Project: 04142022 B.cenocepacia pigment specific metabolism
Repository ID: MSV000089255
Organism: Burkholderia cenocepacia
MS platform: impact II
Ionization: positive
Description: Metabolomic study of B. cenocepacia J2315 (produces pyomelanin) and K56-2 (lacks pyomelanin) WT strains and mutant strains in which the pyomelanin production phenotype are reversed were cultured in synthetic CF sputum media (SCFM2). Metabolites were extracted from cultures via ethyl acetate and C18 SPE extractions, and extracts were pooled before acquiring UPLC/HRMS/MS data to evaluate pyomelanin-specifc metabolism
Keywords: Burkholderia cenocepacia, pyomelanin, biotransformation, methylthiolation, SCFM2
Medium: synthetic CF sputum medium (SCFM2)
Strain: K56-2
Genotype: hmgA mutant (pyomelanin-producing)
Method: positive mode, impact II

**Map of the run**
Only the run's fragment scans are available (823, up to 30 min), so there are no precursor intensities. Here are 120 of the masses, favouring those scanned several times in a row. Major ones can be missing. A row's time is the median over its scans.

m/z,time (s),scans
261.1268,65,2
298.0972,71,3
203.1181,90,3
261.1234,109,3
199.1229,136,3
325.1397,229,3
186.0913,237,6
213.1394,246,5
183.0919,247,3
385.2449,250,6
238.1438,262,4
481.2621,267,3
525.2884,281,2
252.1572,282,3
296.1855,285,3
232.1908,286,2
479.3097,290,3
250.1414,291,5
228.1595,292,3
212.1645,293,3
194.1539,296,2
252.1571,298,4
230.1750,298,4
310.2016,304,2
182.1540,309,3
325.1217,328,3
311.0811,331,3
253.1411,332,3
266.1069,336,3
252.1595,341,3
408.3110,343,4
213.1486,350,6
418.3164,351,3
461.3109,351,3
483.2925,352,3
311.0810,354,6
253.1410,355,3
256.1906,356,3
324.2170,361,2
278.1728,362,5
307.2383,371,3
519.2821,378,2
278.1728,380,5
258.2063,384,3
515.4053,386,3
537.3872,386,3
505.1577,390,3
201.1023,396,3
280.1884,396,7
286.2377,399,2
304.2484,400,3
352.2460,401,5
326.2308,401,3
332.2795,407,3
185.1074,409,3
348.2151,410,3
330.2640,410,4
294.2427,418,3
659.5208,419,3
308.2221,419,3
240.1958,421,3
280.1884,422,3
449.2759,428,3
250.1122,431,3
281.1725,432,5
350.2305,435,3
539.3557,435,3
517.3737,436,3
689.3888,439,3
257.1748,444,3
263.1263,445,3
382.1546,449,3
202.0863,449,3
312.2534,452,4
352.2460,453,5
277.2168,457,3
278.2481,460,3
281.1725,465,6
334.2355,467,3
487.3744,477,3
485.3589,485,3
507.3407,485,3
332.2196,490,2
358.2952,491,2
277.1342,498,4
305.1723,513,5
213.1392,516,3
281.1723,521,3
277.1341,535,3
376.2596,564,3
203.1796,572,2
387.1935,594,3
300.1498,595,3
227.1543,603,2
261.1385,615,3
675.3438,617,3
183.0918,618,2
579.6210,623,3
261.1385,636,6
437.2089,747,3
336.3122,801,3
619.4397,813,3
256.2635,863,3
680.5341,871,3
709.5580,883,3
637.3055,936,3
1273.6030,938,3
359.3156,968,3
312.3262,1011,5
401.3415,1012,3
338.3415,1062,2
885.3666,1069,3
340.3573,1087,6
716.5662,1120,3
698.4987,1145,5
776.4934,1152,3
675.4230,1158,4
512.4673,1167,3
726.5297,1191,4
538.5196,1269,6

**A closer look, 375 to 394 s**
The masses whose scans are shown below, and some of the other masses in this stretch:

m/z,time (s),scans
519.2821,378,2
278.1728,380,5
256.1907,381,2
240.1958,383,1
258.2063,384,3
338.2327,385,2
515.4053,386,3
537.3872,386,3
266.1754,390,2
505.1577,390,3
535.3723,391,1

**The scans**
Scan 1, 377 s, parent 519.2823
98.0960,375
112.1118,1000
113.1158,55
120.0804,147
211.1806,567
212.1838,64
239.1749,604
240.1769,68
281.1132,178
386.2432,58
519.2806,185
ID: By mass alone: 120.0804 C8H10N+, 112.1118 C7H14N+, 98.0960 C6H12N+. No formula scored well. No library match.

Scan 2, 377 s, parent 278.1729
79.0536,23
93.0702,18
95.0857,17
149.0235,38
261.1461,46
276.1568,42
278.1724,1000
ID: Likely formula C14H25NO3 ([M+Na]+, ion C14H25NNaO3+). Confidence 0.72.
Annotated peaks:
- 278.1724 C14H25NNaO3+ (precursor)
- 261.1461 C14H22NaO3+ (loss of NH3)
- 95.0857 C7H11+
- 93.0702 C7H9+
- 79.0536 C6H7+

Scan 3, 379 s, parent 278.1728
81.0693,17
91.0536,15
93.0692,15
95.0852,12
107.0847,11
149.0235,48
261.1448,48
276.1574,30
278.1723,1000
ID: Likely formula C14H25NO3 ([M+Na]+, ion C14H25NNaO3+).

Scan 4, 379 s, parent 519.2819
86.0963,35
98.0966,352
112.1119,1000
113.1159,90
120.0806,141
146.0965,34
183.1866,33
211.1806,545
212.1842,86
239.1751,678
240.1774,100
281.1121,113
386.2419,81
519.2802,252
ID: By mass alone: 120.0806 C8H10N+, 112.1119 C7H14N+, 98.0966 C6H12N+. No formula scored well. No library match.

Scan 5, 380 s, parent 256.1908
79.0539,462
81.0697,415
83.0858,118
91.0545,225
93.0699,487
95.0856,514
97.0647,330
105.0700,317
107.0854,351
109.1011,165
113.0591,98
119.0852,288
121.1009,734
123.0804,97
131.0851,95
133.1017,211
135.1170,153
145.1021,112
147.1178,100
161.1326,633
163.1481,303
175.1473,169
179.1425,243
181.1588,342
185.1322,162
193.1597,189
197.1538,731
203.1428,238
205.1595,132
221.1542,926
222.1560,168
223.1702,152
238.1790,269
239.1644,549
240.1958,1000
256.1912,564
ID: Elutes with scan 2, and together they fit one molecule, C14H25NO3, as [M+Na]+ there and [M+H]+ here. The ion is then C14H26NO3+.
Annotated peaks:
- 256.1912 C14H26NO3+ (precursor)
- 239.1644 C14H23O3+ (loss of NH3)
- 221.1542 C14H21O2+ (loss of H2O + NH3)
- 203.1428 C14H19O+ (loss of 2 H2O + NH3)
- 197.1538 C12H21O2+ (loss of C2H5NO)
- 185.1322 C14H17+
- 181.1588 C12H21O+ (loss of C2H5NO2)
- 179.1425 C12H19O+ (loss of C2H7NO2)
- 175.1473 C13H19+
- 163.1481 C12H19+ (loss of C2H7NO3)
- 161.1326 C12H17+
- 145.1021 C11H13+
- 135.1170 C10H15+
- 133.1017 C10H13+
- 131.0851 C10H11+
- 123.0804 C8H11O+
- 121.1009 C9H13+
- 119.0852 C9H11+
- 113.0591 C6H9O2+
- 109.1011 C8H13+
- 107.0854 C8H11+
- 105.0700 C8H9+
- 97.0647 C6H9O+
- 95.0856 C7H11+
- 93.0699 C7H9+
- 91.0545 C7H7+
- 83.0858 C6H11+
- 81.0697 C6H9+
- 79.0539 C6H7+

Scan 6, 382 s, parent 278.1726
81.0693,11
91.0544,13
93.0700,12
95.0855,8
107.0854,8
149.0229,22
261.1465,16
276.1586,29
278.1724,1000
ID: Likely formula C14H25NO3 ([M+Na]+, ion C14H25NNaO3+). Confidence 0.73.
Annotated peaks:
- 278.1724 C14H25NNaO3+ (precursor)
- 261.1465 C14H22NaO3+ (loss of NH3)
- 107.0854 C8H11+
- 95.0855 C7H11+
- 93.0700 C7H9+
- 91.0544 C7H7+
- 81.0693 C6H9+

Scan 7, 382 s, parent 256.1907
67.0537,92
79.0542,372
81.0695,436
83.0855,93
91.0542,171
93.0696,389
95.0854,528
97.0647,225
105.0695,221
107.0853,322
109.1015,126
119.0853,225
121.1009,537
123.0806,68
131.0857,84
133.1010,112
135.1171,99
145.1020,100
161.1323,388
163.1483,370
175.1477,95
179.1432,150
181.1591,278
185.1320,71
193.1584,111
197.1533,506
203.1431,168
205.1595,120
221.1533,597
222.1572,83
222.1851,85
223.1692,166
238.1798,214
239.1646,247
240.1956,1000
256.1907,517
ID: Appears at about the same time as scan 2, and together they fit one molecule, C14H25NO3, as [M+Na]+ there and [M+H]+ here. So this ion is probably C14H26NO3+.
Annotated peaks:
- 256.1907 C14H26NO3+ (precursor)
- 239.1646 C14H23O3+ (loss of NH3)
- 238.1798 C14H24NO2+ (loss of H2O)
- 221.1533 C14H21O2+ (loss of H2O + NH3)
- 203.1431 C14H19O+ (loss of 2 H2O + NH3)
- 197.1533 C12H21O2+ (loss of C2H5NO)
- 193.1584 C13H21O+ (loss of CH5NO2)
- 185.1320 C14H17+
- 181.1591 C12H21O+ (loss of C2H5NO2)
- 179.1432 C12H19O+ (loss of C2H7NO2)
- 175.1477 C13H19+
- 163.1483 C12H19+ (loss of C2H7NO3)
- 161.1323 C12H17+
- 145.1020 C11H13+
- 135.1171 C10H15+
- 133.1010 C10H13+
- 131.0857 C10H11+
- 123.0806 C8H11O+
- 121.1009 C9H13+
- 119.0853 C9H11+
- 109.1015 C8H13+
- 107.0853 C8H11+
- 105.0695 C8H9+
- 97.0647 C6H9O+
- 95.0854 C7H11+
- 93.0696 C7H9+
- 91.0542 C7H7+
- 83.0855 C6H11+
- 81.0695 C6H9+
- 79.0542 C6H7+
- 67.0537 C5H7+

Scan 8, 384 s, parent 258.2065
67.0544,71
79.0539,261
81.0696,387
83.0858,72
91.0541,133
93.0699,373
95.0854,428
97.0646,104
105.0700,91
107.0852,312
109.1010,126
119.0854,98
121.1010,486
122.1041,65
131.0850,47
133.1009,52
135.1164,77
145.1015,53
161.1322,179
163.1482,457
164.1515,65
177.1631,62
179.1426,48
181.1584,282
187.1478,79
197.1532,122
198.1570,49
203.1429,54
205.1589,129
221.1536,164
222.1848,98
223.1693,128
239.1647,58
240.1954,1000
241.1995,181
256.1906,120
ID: Composition C14H28NO3+; not identified further. Confidence 0.99.
Annotated peaks:
- 240.1954 C14H26NO2+ (loss of H2O)
- 223.1693 C14H23O2+ (loss of H2O + NH3)
- 222.1848 C14H24NO+ (loss of 2 H2O)
- 205.1589 C14H21O+ (loss of 2 H2O + NH3)
- 197.1532 C12H21O2+ (loss of C2H7NO)
- 187.1478 C14H19+
- 181.1584 C12H21O+ (loss of C2H7NO2)
- 179.1426 C12H19O+
- 177.1631 C13H21+
- 163.1482 C12H19+
- 161.1322 C12H17+
- 145.1015 C11H13+
- 135.1164 C10H15+
- 133.1009 C10H13+
- 131.0850 C10H11+
- 121.1010 C9H13+
- 119.0854 C9H11+
- 109.1010 C8H13+
- 107.0852 C8H11+
- 105.0700 C8H9+
- 97.0646 C6H9O+
- 95.0854 C7H11+
- 93.0699 C7H9+
- 91.0541 C7H7+
- 83.0858 C6H11+
- 81.0696 C6H9+
- 79.0539 C6H7+
- 67.0544 C5H7+

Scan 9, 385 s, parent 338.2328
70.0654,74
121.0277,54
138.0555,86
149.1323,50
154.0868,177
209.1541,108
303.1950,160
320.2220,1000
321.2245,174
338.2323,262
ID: Likely formula C19H31NO4 ([M+H]+, ion C19H32NO4+). Confidence 0.78.
Annotated peaks:
- 338.2323 C19H32NO4+ (precursor)
- 320.2220 C19H30NO3+ (loss of H2O)
- 303.1950 C19H27O3+ (loss of H2O + NH3)
- 209.1541 C13H21O2+
- 154.0868 C8H12NO2+
- 149.1323 C11H17+
- 138.0555 C7H8NO2+
- 121.0277 C7H5O2+
- 70.0654 C4H8N+

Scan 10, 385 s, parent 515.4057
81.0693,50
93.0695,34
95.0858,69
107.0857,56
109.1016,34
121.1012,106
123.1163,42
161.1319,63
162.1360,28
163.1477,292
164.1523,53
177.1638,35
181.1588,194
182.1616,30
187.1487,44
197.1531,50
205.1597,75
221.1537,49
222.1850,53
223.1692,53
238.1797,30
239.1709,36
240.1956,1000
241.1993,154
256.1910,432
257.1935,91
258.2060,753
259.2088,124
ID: Composition C28H55N2O6+; not identified further. Confidence 0.95.
Annotated peaks:
- 258.2060 C14H28NO3+
- 256.1910 C14H26NO3+
- 240.1956 C14H26NO2+
- 223.1692 C14H23O2+
- 222.1850 C14H24NO+
- 221.1537 C14H21O2+
- 197.1531 C12H21O2+
- 187.1487 C14H19+
- 181.1588 C12H21O+
- 163.1477 C12H19+
- 161.1319 C12H17+
- 123.1163 C9H15+
- 121.1012 C9H13+
- 107.0857 C8H11+
- 95.0858 C7H11+
- 81.0693 C6H9+

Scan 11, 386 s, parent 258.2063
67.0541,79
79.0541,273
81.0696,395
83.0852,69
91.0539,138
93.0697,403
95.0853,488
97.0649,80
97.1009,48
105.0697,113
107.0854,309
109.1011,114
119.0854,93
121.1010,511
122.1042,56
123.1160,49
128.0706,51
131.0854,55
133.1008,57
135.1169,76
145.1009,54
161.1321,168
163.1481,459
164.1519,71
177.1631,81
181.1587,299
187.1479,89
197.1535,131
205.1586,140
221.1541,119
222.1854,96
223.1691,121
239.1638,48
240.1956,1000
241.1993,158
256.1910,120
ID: Composition C14H28NO3+; not identified further. This ion alone may not settle the call. Confidence 0.98.
Annotated peaks:
- 240.1956 C14H26NO2+ (loss of H2O)
- 223.1691 C14H23O2+ (loss of H2O + NH3)
- 222.1854 C14H24NO+ (loss of 2 H2O)
- 205.1586 C14H21O+ (loss of 2 H2O + NH3)
- 197.1535 C12H21O2+ (loss of C2H7NO)
- 187.1479 C14H19+
- 181.1587 C12H21O+ (loss of C2H7NO2)
- 177.1631 C13H21+
- 163.1481 C12H19+
- 161.1321 C12H17+
- 145.1009 C11H13+
- 135.1169 C10H15+
- 133.1008 C10H13+
- 131.0854 C10H11+
- 128.0706 C6H10NO2+
- 123.1160 C9H15+
- 121.1010 C9H13+
- 119.0854 C9H11+
- 109.1011 C8H13+
- 107.0854 C8H11+
- 105.0697 C8H9+
- 97.1009 C7H13+
- 97.0649 C6H9O+
- 95.0853 C7H11+
- 93.0697 C7H9+
- 91.0539 C7H7+
- 83.0852 C6H11+
- 81.0696 C6H9+
- 79.0541 C6H7+
- 67.0541 C5H7+

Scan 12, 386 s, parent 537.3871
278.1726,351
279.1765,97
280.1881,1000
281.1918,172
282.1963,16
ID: Composition C28H54N2NaO6+; not identified further. Confidence 0.99.
Annotated peaks:
- 280.1881 C14H27NNaO3+
- 278.1726 C14H25NNaO3+

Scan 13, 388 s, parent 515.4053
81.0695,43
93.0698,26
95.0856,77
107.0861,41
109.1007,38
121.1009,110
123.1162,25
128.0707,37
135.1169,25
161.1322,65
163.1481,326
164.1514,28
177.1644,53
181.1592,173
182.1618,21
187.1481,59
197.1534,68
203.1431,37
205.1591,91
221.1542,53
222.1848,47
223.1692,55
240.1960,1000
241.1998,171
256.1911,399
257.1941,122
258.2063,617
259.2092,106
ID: Composition C28H55N2O6+; not identified further. Confidence 0.95.
Annotated peaks:
- 258.2063 C14H28NO3+
- 256.1911 C14H26NO3+
- 240.1960 C14H26NO2+
- 223.1692 C14H23O2+
- 222.1848 C14H24NO+
- 221.1542 C14H21O2+
- 205.1591 C14H21O+
- 197.1534 C12H21O2+
- 187.1481 C14H19+
- 181.1592 C12H21O+
- 177.1644 C13H21+
- 163.1481 C12H19+
- 161.1322 C12H17+
- 121.1009 C9H13+
- 107.0861 C8H11+
- 95.0856 C7H11+
- 81.0695 C6H9+

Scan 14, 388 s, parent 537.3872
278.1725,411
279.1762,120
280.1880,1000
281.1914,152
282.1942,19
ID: Composition C28H54N2NaO6+; not identified further. Confidence 0.99.
Annotated peaks:
- 280.1880 C14H27NNaO3+
- 278.1725 C14H25NNaO3+

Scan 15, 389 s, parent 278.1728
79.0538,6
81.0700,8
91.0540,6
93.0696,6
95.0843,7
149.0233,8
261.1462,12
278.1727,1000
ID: Likely formula C14H25NO3 ([M+Na]+, ion C14H25NNaO3+). Confidence 0.72.
Annotated peaks:
- 278.1727 C14H25NNaO3+ (precursor)
- 261.1462 C14H22NaO3+ (loss of NH3)
- 93.0696 C7H9+
- 91.0540 C7H7+
- 81.0700 C6H9+
- 79.0538 C6H7+

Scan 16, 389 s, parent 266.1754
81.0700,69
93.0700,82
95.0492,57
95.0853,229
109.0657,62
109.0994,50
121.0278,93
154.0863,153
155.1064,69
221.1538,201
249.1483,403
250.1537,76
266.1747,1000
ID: Composition C15H24NO3+; not identified further. Confidence 1.00.
Annotated peaks:
- 266.1747 C15H24NO3+ (precursor)
- 249.1483 C15H21O3+ (loss of NH3)
- 221.1538 C14H21O2+ (loss of CH3NO)
- 155.1064 C9H15O2+
- 154.0863 C8H12NO2+
- 121.0278 C7H5O2+
- 109.0657 C7H9O+
- 95.0853 C7H11+
- 95.0492 C6H7O+
- 93.0700 C7H9+
- 81.0700 C6H9+

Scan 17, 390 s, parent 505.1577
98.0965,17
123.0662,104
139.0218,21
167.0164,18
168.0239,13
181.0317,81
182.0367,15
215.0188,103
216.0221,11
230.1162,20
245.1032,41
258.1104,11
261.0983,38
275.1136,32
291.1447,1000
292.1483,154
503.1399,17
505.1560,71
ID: By mass alone: 123.0662 C5H7N4+. Candidate ion formulas, none certain: C23H29N4O5S2+, score 0.17. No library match.

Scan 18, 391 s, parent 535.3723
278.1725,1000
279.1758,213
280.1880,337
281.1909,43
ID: Tentative composition C28H52N2NaO6+. Confidence 0.59.
Annotated peaks:
- 280.1880 C14H27NNaO3+
- 278.1725 C14H25NNaO3+

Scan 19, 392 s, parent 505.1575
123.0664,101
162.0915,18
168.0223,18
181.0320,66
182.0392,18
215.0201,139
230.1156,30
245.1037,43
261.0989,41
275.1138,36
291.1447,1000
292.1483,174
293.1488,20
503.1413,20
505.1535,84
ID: By mass alone: 123.0664 C5H7N4+. Candidate ion formulas, none certain: C23H29N4O5S2+, score 0.18. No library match.

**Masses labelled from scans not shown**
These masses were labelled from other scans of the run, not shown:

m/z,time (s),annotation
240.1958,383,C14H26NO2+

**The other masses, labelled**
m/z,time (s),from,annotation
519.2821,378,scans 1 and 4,not assigned
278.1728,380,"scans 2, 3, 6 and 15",probably C14H25NO3 [M+Na]+
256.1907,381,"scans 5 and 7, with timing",probably [M+H]+ of the molecule that gives 278.1728 (C14H25NO3)
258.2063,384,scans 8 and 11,C14H28NO3+
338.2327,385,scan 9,probably C19H31NO4 [M+H]+
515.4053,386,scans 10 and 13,C28H55N2O6+
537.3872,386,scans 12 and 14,C28H54N2NaO6+
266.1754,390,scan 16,C15H24NO3+
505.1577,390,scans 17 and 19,not assigned
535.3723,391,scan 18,tentatively C28H52N2NaO6+

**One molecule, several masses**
- At 380 s, 2 masses probably come from one molecule, C14H25NO3: 278.1728 [M+Na]+ and 256.1907 [M+H]+.